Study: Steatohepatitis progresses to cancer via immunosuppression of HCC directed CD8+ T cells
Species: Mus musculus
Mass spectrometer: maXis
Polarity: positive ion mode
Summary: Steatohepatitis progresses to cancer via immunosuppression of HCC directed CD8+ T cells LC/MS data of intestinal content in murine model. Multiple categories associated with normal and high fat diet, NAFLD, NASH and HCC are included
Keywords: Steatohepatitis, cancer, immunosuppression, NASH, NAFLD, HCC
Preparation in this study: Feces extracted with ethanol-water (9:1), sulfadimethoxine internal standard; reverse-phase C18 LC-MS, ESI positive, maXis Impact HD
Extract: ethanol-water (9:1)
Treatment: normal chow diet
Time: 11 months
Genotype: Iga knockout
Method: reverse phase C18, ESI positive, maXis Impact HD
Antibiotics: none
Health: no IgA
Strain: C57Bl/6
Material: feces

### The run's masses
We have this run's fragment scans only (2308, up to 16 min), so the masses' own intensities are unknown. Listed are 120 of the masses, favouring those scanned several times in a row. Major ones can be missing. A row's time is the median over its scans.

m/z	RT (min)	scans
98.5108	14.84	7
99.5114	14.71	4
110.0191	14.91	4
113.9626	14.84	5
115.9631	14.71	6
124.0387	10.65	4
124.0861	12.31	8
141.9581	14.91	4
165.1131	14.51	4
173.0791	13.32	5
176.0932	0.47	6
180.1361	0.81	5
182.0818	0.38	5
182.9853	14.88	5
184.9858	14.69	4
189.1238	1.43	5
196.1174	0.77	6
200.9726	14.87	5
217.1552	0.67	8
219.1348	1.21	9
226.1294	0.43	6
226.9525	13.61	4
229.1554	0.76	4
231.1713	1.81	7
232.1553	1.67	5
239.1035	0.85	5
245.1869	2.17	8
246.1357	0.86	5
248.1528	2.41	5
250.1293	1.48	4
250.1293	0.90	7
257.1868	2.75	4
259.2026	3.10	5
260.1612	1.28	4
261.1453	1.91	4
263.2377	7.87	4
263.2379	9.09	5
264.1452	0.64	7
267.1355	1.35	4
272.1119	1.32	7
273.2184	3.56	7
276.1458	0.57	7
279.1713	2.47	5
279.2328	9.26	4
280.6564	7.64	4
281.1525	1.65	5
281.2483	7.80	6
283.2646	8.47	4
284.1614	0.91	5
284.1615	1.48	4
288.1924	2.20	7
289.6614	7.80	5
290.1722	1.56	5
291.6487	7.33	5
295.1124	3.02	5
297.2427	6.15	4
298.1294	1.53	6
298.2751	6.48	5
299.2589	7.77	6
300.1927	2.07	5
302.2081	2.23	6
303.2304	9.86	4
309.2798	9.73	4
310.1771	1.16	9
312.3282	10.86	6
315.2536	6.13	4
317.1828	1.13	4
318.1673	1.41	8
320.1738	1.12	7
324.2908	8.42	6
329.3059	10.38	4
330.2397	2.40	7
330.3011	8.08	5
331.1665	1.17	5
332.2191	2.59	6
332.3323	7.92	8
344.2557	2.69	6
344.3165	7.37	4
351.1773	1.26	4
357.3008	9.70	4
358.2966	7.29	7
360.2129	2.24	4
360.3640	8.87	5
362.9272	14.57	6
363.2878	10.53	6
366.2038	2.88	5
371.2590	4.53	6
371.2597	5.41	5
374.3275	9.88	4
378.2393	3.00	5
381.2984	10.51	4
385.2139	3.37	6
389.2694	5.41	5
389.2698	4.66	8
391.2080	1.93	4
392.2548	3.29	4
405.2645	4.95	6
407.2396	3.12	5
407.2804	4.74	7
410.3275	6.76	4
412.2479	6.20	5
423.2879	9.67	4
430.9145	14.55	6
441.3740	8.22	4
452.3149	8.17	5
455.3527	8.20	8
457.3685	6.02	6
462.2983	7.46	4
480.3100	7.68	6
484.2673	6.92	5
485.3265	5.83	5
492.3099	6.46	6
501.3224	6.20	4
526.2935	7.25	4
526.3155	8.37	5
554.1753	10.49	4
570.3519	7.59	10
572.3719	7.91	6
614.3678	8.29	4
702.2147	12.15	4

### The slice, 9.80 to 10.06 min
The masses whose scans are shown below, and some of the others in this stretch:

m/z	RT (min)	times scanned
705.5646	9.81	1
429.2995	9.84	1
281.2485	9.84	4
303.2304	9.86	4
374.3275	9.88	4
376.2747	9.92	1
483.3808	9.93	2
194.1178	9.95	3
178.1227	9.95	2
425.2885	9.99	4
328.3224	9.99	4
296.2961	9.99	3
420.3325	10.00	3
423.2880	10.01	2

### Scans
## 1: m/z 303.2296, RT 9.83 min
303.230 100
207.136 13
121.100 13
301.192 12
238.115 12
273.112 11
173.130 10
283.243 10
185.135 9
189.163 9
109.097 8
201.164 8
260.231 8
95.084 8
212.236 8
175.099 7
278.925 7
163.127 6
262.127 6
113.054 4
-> Composition C18H32NaO2+; not identified further. Another ion of the same compound would help confirm this.

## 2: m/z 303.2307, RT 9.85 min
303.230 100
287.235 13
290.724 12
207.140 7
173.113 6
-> Ion formula probably C18H32NaO2+.

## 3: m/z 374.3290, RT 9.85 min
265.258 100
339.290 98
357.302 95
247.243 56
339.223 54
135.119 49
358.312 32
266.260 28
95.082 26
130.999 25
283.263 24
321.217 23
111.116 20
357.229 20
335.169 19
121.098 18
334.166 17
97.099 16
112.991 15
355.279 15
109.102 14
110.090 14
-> Composition C21H44NO4+; not identified further. A better scan would help confirm this. Some main peaks are unassigned, so the spectrum may be mixed.

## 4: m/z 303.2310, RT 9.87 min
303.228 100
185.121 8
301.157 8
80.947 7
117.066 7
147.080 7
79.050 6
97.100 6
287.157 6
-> Composition C18H32NaO2+; not identified further. Another ion of the same compound would help confirm this.

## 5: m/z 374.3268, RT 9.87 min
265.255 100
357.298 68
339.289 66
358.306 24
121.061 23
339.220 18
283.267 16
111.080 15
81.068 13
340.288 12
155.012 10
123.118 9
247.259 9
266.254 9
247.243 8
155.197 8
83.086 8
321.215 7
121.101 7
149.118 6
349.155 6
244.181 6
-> Composition C21H44NO4+; not identified further. A better scan would help confirm this.

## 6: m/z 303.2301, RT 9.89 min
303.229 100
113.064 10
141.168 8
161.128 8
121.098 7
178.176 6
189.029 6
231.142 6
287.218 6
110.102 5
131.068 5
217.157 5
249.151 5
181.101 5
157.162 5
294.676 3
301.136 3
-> Composition C18H32NaO2+; not identified further. Another ion of the same compound would help confirm this.

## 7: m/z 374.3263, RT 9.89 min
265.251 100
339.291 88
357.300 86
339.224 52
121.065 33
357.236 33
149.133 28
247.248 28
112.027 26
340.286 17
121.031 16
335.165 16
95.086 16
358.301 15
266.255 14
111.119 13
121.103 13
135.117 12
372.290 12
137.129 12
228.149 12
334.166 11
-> Composition C21H44NO4+; not identified further. A better scan would help confirm this.

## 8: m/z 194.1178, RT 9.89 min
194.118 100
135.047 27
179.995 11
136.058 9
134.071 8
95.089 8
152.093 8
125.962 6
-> Ion formula probably C11H16NO2+.

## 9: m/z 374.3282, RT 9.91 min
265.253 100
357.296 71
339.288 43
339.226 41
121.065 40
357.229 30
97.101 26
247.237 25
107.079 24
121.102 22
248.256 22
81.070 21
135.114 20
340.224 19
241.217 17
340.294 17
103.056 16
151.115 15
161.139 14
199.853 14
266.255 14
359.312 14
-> Likely formula C21H40O4 ([M+NH4]+, ion C21H44NO4+).

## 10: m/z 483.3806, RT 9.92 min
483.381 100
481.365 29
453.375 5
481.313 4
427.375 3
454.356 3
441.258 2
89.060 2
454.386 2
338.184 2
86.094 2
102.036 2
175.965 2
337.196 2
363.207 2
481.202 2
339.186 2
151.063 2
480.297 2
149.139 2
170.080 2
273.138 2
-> Composition C30H52NaO3+; not identified further. A better scan would help confirm this.

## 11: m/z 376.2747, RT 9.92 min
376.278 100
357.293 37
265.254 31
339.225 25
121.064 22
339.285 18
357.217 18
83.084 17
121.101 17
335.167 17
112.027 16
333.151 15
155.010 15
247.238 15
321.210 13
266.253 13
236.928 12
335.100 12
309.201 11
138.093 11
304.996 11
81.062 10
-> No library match. No confident formula. Fragments with one fitting formula: 121.101 C9H13+.

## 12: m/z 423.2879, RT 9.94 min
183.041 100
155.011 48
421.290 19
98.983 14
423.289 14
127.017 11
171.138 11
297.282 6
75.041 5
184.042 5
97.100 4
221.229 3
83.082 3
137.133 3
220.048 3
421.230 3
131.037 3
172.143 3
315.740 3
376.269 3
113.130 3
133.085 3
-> Ion formula probably C21H44O6P+. A better scan would help confirm this.
Peaks:
98.983 = H4O4P+
155.011 = C3H8O5P+
171.138 = C10H19O2+
183.041 = C5H12O5P+
423.289 = C21H44O6P+ (precursor)

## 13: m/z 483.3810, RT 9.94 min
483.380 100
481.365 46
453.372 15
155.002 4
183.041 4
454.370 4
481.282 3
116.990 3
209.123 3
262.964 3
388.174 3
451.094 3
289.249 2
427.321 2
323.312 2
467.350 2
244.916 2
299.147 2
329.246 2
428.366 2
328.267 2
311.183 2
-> Ion formula probably C30H52NaO3+.

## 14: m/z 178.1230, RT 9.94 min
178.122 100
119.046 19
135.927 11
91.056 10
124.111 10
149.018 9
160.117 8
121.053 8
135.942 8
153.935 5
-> Composition C11H16NO+; not identified further.

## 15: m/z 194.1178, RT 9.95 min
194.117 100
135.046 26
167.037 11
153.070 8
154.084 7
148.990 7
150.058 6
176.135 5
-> Ion formula probably C11H16NO2+.

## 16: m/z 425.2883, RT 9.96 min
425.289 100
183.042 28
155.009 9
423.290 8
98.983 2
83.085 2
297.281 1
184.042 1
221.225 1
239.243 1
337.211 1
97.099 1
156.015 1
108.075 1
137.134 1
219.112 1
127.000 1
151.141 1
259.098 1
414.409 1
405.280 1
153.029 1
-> [M+Na]+ of C22H42O6; a weak lead is Triethylene glycol bis(2-ethylhexanoate), CCCCC(CC)C(=O)OCCOCCOCCOC(=O)C(CC)CCCC or something close to it. Another ion of the same compound would help confirm this.
Peaks:
83.085 = C6H11+
425.289 = C22H42NaO6+ (precursor)

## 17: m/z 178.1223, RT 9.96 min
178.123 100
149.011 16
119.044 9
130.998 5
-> Ion formula probably C11H16NO+. A better scan would help confirm this.

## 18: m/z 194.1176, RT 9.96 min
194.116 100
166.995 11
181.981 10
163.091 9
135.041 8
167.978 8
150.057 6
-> Ion formula probably C11H16NO2+.

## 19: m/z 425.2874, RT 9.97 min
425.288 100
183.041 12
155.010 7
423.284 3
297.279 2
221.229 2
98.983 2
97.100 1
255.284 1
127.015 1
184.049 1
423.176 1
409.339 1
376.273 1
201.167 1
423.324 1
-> [M+Na]+ of C22H42O6; a weak lead is Triethylene glycol bis(2-ethylhexanoate), CCCCC(CC)C(=O)OCCOCCOCCOC(=O)C(CC)CCCC or something close to it. Another ion of the same compound would help confirm this.
Peaks:
97.100 = C7H13+
297.279 = C19H37O2+

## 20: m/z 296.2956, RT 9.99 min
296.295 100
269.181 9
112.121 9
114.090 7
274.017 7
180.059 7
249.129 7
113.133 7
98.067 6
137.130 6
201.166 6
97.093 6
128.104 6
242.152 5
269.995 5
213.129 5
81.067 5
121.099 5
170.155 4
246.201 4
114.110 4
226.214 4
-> Ion formula probably C19H38NO+.

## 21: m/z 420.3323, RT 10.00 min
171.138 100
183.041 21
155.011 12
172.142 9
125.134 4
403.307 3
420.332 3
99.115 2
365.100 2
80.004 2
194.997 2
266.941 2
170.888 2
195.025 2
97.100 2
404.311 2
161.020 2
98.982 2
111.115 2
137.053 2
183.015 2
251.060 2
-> Appears at about the same time as scan 16, and the two masses fit one molecule, C22H42O6, as [M+Na]+ there and [M+NH4]+ here. [M+NH4]+ of C22H42O6; best candidate, uncertain: Triethylene glycol bis(2-ethylhexanoate), CCCCC(CC)C(=O)OCCOCCOCCOC(=O)C(CC)CCCC. A better scan would help confirm this.
Candidates for C22H42O6 [M+NH4]+, with the chance of each:
Triethylene glycol bis(2-ethylhexanoate), CCCCC(CC)C(=O)OCCOCCOCCOC(=O)C(CC)CCCC (0.55)
something else (0.45)
Peaks:
171.138 = C10H19O2+
420.332 = C22H46NO6+ (precursor)

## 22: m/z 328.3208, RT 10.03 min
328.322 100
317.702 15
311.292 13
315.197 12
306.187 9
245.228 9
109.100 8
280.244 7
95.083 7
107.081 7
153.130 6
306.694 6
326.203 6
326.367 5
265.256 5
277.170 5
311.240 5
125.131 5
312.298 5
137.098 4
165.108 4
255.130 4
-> Ion formula probably C20H42NO2+.

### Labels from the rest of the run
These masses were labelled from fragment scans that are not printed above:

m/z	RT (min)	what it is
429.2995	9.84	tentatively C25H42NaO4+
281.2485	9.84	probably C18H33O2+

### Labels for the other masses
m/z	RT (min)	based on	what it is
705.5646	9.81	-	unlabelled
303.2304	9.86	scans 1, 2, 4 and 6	probably C18H32NaO2+
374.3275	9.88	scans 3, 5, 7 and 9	probably C21H40O4 [M+NH4]+
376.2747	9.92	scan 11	unlabelled
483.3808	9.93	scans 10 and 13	probably C30H52NaO3+
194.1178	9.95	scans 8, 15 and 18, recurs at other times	tentatively C11H16NO2+ (perhaps background, or a peak's tail)
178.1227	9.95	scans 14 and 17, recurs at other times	probably C11H16NO+ (perhaps background, or a peak's tail)
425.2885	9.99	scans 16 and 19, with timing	probably [M+Na]+ of the molecule that gives 420.3325 (tentatively Triethylene glycol bis(2-ethylhexanoate)), usually a lab contaminant
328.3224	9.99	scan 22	tentatively C20H42NO2+
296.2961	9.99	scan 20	tentatively C19H38NO+
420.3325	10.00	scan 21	tentatively Triethylene glycol bis(2-ethylhexanoate), C22H42O6 [M+NH4]+, usually a lab contaminant
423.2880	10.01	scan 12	tentatively C21H44O6P+

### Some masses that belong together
- At 10.00 min, 2 masses probably come from one molecule, tentatively Triethylene glycol bis(2-ethylhexanoate) (C22H42O6), usually a lab contaminant: 420.3325 [M+NH4]+ and 425.2885 [M+Na]+.